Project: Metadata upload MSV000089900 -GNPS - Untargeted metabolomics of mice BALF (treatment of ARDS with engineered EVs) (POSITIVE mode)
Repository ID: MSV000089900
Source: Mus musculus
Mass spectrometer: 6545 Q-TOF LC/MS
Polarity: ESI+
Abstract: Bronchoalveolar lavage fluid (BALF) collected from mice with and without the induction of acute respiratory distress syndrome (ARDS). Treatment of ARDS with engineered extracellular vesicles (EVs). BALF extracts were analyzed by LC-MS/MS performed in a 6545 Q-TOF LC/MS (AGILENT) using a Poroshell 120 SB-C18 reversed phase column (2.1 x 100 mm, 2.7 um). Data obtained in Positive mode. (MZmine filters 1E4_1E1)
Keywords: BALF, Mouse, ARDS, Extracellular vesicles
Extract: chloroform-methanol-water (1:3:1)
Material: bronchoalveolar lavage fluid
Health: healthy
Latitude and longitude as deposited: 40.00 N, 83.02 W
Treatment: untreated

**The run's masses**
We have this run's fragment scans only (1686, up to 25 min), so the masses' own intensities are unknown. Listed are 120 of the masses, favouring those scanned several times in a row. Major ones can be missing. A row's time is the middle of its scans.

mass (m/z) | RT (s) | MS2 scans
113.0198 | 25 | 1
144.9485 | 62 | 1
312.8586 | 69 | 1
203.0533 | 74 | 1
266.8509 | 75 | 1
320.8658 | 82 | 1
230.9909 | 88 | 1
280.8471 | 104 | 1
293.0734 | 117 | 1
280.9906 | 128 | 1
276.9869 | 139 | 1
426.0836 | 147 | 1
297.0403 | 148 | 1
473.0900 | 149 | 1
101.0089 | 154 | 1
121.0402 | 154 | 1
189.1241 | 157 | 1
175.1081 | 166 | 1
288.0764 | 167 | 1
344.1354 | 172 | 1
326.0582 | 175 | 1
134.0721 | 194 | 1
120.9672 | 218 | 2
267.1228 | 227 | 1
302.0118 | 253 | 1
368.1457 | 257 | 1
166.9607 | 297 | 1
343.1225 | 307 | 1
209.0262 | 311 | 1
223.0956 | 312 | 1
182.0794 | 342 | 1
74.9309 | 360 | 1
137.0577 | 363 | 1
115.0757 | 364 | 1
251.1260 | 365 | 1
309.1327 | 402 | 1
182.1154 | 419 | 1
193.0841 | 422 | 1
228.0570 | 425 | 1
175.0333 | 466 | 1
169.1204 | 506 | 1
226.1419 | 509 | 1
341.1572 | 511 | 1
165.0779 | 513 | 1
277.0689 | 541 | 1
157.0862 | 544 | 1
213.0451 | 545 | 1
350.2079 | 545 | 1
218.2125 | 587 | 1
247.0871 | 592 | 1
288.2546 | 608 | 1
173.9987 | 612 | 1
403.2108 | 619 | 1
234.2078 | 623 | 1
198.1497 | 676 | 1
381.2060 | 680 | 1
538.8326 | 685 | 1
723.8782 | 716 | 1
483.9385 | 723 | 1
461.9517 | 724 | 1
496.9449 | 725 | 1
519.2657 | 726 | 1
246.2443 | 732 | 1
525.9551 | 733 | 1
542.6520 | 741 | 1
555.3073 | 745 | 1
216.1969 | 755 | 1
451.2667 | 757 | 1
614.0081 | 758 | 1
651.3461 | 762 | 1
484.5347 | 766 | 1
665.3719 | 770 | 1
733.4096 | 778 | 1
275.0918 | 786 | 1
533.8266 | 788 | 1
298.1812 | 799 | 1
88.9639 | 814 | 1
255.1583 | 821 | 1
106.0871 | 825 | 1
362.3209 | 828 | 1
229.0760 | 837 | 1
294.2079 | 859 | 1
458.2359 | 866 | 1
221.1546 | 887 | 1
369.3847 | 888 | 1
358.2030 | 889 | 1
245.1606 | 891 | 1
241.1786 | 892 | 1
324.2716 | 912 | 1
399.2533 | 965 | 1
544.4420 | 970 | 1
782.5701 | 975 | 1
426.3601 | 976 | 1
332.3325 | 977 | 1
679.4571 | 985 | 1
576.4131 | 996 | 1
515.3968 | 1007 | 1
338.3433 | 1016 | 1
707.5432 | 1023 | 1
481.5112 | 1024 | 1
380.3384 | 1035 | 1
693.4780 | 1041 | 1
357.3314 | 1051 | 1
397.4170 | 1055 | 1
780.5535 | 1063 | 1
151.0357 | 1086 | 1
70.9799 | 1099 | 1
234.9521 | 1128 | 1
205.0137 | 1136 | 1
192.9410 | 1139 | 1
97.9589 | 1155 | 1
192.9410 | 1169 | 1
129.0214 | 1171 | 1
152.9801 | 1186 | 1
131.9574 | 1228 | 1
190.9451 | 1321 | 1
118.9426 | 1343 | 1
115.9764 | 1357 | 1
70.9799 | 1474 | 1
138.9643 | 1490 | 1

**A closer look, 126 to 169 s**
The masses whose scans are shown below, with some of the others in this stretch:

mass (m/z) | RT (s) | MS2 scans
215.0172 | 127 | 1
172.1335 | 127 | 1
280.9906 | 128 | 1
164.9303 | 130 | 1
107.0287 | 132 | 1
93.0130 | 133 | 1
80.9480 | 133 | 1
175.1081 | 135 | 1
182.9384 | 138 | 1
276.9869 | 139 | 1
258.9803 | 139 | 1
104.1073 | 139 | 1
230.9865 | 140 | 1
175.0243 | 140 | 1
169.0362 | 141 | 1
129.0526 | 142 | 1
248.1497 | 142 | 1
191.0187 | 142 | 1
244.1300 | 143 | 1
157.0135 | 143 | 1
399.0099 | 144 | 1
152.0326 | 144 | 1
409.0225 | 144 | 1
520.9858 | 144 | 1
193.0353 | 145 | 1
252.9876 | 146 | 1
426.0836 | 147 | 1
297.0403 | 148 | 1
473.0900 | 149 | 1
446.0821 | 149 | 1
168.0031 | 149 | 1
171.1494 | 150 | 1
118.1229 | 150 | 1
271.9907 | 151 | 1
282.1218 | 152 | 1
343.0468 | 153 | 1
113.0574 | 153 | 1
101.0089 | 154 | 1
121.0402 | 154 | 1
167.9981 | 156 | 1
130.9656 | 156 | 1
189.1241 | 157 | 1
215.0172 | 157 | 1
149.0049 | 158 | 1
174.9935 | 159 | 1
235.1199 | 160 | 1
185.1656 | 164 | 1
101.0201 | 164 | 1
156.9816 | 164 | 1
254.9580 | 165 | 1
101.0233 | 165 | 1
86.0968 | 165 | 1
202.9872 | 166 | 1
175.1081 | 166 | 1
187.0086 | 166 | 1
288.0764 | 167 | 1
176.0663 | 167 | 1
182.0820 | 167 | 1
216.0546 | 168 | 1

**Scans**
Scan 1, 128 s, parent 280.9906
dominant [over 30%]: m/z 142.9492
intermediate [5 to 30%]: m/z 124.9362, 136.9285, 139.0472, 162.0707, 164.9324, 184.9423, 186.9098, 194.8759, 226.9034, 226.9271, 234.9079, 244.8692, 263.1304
Reads as inorganic or metal-containing ion.

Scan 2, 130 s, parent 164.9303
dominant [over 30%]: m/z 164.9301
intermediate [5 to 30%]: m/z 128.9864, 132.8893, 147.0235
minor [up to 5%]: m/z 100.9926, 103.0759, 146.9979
Reads as inorganic or metal-containing ion.

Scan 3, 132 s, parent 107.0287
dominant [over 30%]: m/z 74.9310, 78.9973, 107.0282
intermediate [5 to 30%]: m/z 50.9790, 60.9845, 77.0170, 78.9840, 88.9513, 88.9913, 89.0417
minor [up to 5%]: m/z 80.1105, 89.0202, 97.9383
Losses from the precursor: C2H4 to 78.9973, CH2O to 77.0170.

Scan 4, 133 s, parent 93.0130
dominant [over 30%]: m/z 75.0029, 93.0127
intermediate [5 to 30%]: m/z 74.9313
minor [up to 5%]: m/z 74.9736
Reads as inorganic or metal-containing ion. This scan alone may not settle the call.

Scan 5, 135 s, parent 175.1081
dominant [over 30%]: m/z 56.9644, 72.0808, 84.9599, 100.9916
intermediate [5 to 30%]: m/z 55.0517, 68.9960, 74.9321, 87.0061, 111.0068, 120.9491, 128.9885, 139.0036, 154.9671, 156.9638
C7H15N2O3+; most likely C7H14N2O3 as [M+H]+. No structure assigned. Much of the strong signal is not assigned to this ion.

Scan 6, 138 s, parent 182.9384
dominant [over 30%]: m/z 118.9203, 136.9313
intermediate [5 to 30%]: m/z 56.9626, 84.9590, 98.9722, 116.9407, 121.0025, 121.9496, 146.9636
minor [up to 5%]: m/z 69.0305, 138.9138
Reads as inorganic or metal-containing ion.

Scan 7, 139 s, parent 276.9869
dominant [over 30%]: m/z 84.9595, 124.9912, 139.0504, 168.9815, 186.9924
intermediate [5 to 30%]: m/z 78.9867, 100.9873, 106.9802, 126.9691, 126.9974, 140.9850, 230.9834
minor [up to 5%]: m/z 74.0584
Reads as inorganic or metal-containing ion.

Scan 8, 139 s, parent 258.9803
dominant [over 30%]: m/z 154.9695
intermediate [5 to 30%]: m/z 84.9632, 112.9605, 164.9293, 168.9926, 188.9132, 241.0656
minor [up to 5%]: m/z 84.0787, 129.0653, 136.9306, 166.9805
Reads as inorganic or metal-containing ion.

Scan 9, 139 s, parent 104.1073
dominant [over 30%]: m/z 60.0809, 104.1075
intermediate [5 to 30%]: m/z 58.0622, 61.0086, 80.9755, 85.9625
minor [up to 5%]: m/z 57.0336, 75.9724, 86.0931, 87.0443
Composition C5H14NO+; not identified further.

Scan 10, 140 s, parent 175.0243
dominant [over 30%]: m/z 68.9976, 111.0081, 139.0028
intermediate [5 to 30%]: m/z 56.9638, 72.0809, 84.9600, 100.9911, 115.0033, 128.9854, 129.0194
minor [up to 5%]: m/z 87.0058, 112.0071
C6H7O6+; most likely C6H6O6 as [M+H]+. No structure assigned.
Assigned peaks: 129.0194 C5H5O4+ loss of CH2O2; 115.0033 C4H3O4+ loss of C2H4O2; 111.0081 C5H3O3+ loss of CH2O2 + H2O; 68.9976 C3HO2+ loss of C3H6O4
Candidates, with the chance of each: 3,4-dihydroxyhexa-2,4-dienedioic acid, O=C(O)C=C(O)C(O)=CC(=O)O as [M+H]+, p=0.17; Citric acid, O=C(O)CC(O)(CC(=O)O)C(=O)O as [M+H-H2O]+, p=0.10; Aconitic acid, O=C(O)C=C(CC(=O)O)C(=O)O as [M+H]+, p=0.09; 2,4-dioxohexanedioic acid, O=C(O)CC(=O)CC(=O)C(=O)O as [M+H]+ (in silico), p=0.03; something else, p=0.61

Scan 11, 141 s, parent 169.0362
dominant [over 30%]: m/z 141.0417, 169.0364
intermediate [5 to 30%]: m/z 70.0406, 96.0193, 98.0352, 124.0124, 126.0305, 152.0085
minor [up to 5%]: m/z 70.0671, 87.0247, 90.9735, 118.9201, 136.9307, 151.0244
Composition C5H5N4O3+; not identified further. This scan alone may not settle the call.
Assigned peaks: 169.0364 C5H5N4O3+ precursor; 151.0244 C5H3N4O2+ loss of H2O; 141.0417 C4H5N4O2+ loss of CO; 126.0305 C4H4N3O2+ loss of HNCO; 98.0352 C3H4N3O+ loss of C2HNO2; 96.0193 C3H2N3O+ loss of C2H3NO2

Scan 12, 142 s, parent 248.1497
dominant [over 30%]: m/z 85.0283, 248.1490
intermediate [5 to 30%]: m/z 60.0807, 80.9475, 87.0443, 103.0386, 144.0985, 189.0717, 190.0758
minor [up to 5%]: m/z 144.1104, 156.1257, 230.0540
acylcarnitine; CAR 4:0;O; C11H21NO5; [M+H]+.
Assigned peaks: 248.1490 C11H22NO5+ precursor; 103.0386 C4H7O3+ loss of C7H15NO2; 87.0443 C4H7O2+ loss of C7H15NO3; 85.0283 C4H5O2+ loss of C7H17NO3; 60.0807 C3H10N+ loss of C8H12O5

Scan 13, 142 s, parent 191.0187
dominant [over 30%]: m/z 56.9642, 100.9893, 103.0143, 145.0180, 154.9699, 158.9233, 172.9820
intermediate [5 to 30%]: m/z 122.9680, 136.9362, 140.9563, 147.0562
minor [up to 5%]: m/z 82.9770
Best ion formula, uncertain: C6H7O7+. This scan alone may not settle the call. Much of the strong signal is not assigned to this ion.

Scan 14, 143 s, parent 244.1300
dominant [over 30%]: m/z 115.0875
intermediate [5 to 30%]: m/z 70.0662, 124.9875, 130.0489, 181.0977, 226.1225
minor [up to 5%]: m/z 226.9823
Best ion formula, uncertain: C10H18N3O4+. This spectrum alone may not be enough to confirm it.
Assigned peaks: 181.0977 C9H13N2O2+ loss of CH5NO2; 115.0875 C5H11N2O+ loss of C5H7NO3; 70.0662 C4H8N+ loss of C6H10N2O4

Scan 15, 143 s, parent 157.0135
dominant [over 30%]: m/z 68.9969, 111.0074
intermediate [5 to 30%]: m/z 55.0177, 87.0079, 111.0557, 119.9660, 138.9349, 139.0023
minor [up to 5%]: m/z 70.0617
Composition C6H5O5+; not identified further. May be an in-source fragment.
Assigned peaks: 111.0074 C5H3O3+ loss of CH2O2; 87.0079 C3H3O3+ loss of C3H2O2; 68.9969 C3HO2+ loss of C3H4O3; 55.0177 C3H3O+ loss of C3H2O4

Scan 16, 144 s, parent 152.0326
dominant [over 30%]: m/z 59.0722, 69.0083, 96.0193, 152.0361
Unknown.

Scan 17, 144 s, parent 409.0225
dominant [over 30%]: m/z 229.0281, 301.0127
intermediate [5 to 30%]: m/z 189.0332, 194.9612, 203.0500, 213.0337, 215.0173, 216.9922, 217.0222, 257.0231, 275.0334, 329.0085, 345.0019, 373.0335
Reads as iron adduct ion (FeC16H17O9+).

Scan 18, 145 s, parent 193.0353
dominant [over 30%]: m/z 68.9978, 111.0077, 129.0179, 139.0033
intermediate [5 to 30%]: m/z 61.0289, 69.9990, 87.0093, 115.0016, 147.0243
Citric acid, C6H8O7, [M+H]+, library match (level 2). SMILES O=C(O)CC(O)(CC(=O)O)C(=O)O.
Assigned peaks: 129.0179 C5H5O4+ loss of CH2O2 + H2O; 111.0077 C5H3O3+; 68.9978 C3HO2+ loss of C3H8O5

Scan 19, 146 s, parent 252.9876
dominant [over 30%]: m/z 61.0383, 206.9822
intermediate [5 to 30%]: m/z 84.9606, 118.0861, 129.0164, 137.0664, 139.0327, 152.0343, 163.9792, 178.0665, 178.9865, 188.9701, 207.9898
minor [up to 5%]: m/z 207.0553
Reads as inorganic or metal-containing ion.

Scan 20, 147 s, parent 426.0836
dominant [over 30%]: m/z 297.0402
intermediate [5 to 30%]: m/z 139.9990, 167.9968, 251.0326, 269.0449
Reads as metal adduct ion.

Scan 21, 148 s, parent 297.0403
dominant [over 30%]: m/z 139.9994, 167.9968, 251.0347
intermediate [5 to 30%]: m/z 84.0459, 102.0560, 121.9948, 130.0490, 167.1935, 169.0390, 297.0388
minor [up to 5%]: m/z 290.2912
Losses from the precursor: CH2O2 to 251.0347, C5H7NO3 to 167.9968.

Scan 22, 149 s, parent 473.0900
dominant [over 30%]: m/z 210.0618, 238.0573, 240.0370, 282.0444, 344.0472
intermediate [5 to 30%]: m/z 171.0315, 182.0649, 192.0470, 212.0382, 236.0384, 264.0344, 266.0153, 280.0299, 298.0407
Formula candidates: C22H16F3N4O3S+ 0.24. Losses from the precursor: C5H7NO3 to 344.0472.

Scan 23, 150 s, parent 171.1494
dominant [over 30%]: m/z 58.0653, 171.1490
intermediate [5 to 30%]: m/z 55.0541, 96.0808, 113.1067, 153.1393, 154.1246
C9H19N2O+; most likely C9H18N2O as [M+H]+. No structure assigned.
Assigned peaks: 171.1490 C9H19N2O+ precursor; 153.1393 C9H17N2+ loss of H2O; 113.1067 C6H13N2+ loss of C3H6O; 96.0808 C6H10N+ loss of C3H9NO; 58.0653 C3H8N+ loss of C6H11NO; 55.0541 C4H7+ loss of C5H12N2O
Candidates for C9H18N2O [M+H]+, with the chance of each: CC1(C)CC(=NO)CC(C)(C)N1, p=0.38; something else, p=0.62

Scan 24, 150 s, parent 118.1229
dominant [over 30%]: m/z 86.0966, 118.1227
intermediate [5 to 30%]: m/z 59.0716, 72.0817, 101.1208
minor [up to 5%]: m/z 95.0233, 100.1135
Composition C6H16NO+; not identified further.
Assigned peaks: 118.1227 C6H16NO+ precursor; 86.0966 C5H12N+ loss of CH4O; 72.0817 C4H10N+ loss of C2H6O
Candidates for C6H15NO [M+H]+, with the chance of each: N,N-diethylethanamine oxide, CC[N+]([O-])(CC)CC, p=0.11; something else, p=0.89

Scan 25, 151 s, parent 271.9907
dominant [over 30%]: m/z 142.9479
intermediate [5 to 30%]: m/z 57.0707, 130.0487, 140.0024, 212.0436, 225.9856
Losses from the precursor: CH2O2 to 225.9856, C5H7NO3 to 142.9479.

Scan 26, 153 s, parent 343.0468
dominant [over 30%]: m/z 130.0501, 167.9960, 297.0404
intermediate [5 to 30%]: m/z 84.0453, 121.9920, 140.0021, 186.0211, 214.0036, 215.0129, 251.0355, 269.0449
Losses from the precursor: CH2O2 to 297.0404, C2H2O3 to 269.0449, C5H7NO3 to 214.0036.

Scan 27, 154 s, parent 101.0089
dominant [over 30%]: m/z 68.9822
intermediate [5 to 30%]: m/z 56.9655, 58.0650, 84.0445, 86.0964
Reads as inorganic or metal-containing ion.

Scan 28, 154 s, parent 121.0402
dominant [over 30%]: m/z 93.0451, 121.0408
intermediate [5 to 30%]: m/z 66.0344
Composition C6H5N2O+; not identified further.
Assigned peaks: 121.0408 C6H5N2O+ precursor; 93.0451 C5H5N2+ loss of CO; 66.0344 C4H4N+ loss of C2HNO

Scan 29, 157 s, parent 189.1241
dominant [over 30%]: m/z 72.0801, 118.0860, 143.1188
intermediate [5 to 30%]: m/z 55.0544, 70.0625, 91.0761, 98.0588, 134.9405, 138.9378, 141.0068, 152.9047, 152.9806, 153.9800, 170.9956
C8H17N2O3+; most likely C8H16N2O3 as [M+H]+. No structure assigned.
Assigned peaks: 143.1188 C7H15N2O+ loss of CH2O2; 118.0860 C5H12NO2+ loss of C3H5NO; 91.0761 C4H11O2+ loss of C4H6N2O; 72.0801 C4H10N+ loss of C4H7NO3; 55.0544 C4H7+ loss of C4H10N2O3
Candidates for C8H16N2O3 [M+H]+, with the chance of each: Ala-Val, CC(N)C(=O)NC(C(=O)O)C(C)C, p=0.32; CCCC(NC(=O)C(C)N)C(=O)O, p=0.04; something else, p=0.64

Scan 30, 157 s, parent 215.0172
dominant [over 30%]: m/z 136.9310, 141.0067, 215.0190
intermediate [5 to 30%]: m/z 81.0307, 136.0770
Reads as inorganic or metal-containing ion. This scan alone may not settle the call.

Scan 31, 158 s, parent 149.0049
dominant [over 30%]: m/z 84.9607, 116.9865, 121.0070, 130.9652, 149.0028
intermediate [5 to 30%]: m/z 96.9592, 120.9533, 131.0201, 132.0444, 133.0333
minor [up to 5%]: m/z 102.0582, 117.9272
Reads as inorganic or metal-containing ion.

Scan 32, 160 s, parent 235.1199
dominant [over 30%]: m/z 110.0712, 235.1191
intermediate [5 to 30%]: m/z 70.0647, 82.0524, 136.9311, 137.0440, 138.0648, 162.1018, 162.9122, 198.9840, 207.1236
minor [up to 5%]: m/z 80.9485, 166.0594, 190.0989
Tentatively Cyclo(his-pro), O=C1C(Cc2cnc[nH]2)N=C(O)C2CCCN12 (C11H14N4O2, [M+H]+).

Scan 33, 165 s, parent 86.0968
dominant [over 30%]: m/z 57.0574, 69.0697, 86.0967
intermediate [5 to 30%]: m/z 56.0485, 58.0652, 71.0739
C5H12N+; most likely C5H11N as [M+H]+. No structure assigned.
Assigned peaks: 86.0967 C5H12N+ precursor; 69.0697 C5H9+ loss of NH3; 58.0652 C3H8N+ loss of C2H4
Candidates for C5H11N [M+H]+, with the chance of each: pentan-2-imine, CCCC(C)=N, p=0.12; 2-methylbutan-1-imine, CCC(C)C=N, p=0.07; something else, p=0.81

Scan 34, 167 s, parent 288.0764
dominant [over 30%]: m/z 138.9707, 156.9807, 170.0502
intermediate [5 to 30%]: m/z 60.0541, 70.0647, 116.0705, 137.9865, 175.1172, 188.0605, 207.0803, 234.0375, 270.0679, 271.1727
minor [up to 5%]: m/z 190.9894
Unassigned.

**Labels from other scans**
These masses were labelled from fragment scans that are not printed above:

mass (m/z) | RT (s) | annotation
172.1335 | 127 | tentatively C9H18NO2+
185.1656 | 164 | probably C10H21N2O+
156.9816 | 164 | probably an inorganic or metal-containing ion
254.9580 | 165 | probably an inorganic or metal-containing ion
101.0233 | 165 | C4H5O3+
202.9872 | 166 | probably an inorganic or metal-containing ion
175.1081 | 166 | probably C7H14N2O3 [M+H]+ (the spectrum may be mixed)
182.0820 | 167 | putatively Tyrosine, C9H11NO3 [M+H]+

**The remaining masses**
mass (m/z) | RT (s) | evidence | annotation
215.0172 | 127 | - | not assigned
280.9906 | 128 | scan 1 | probably an inorganic or metal-containing ion
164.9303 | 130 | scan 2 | probably an inorganic or metal-containing ion
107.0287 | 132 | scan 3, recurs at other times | not assigned (perhaps background, or a peak's tail)
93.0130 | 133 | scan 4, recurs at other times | probably an inorganic or metal-containing ion (perhaps background, or a peak's tail)
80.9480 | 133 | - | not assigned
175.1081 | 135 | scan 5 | probably C7H14N2O3 [M+H]+ (the spectrum may be mixed)
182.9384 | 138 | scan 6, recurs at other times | probably an inorganic or metal-containing ion (perhaps background, or a peak's tail)
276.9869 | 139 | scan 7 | probably an inorganic or metal-containing ion
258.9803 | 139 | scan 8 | probably an inorganic or metal-containing ion
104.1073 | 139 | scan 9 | probably C5H14NO+
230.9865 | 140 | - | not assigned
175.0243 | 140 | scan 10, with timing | probably [M+H-H2O]+ of the molecule that gives 193.0353 (putatively Citric acid)
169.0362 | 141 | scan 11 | probably C5H5N4O3+
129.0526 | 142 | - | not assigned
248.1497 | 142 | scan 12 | CAR 4:0;O, C11H21NO5 [M+H]+
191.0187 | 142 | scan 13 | tentatively C6H7O7+ (the spectrum may be mixed)
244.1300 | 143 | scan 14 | tentatively C10H18N3O4+
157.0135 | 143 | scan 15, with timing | probably [M+H-2H2O]+ of the molecule that gives 193.0353 (putatively Citric acid)
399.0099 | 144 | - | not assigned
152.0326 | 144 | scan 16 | not assigned
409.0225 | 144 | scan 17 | probably an iron adduct ion
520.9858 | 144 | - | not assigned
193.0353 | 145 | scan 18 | putatively Citric acid, C6H8O7 [M+H]+
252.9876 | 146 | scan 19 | probably an inorganic or metal-containing ion
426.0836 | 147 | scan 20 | probably a metal adduct ion
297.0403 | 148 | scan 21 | not assigned
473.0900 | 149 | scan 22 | not assigned
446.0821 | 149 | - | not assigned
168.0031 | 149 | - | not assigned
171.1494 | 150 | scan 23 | probably C9H18N2O [M+H]+
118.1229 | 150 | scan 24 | C6H16NO+
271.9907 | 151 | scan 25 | not assigned
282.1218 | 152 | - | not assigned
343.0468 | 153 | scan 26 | not assigned
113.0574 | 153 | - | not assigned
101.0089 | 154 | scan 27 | probably an inorganic or metal-containing ion
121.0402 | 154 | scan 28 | C6H5N2O+
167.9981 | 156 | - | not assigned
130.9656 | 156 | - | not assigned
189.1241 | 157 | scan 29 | probably C8H16N2O3 [M+H]+
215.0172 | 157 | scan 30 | probably an inorganic or metal-containing ion
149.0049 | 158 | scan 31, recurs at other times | probably an inorganic or metal-containing ion (perhaps background, or a peak's tail)
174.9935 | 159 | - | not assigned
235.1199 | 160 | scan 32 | tentatively Cyclo(his-pro), C11H14N4O2 [M+H]+
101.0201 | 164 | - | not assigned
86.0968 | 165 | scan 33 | probably C5H11N [M+H]+
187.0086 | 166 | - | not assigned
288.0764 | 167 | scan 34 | not assigned
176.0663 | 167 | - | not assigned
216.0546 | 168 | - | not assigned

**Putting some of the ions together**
- At 145 s, 3 masses probably come from one molecule, putatively Citric acid (C6H8O7): 193.0353 [M+H]+, 175.0243 [M+H-H2O]+ and 157.0135 [M+H-2H2O]+.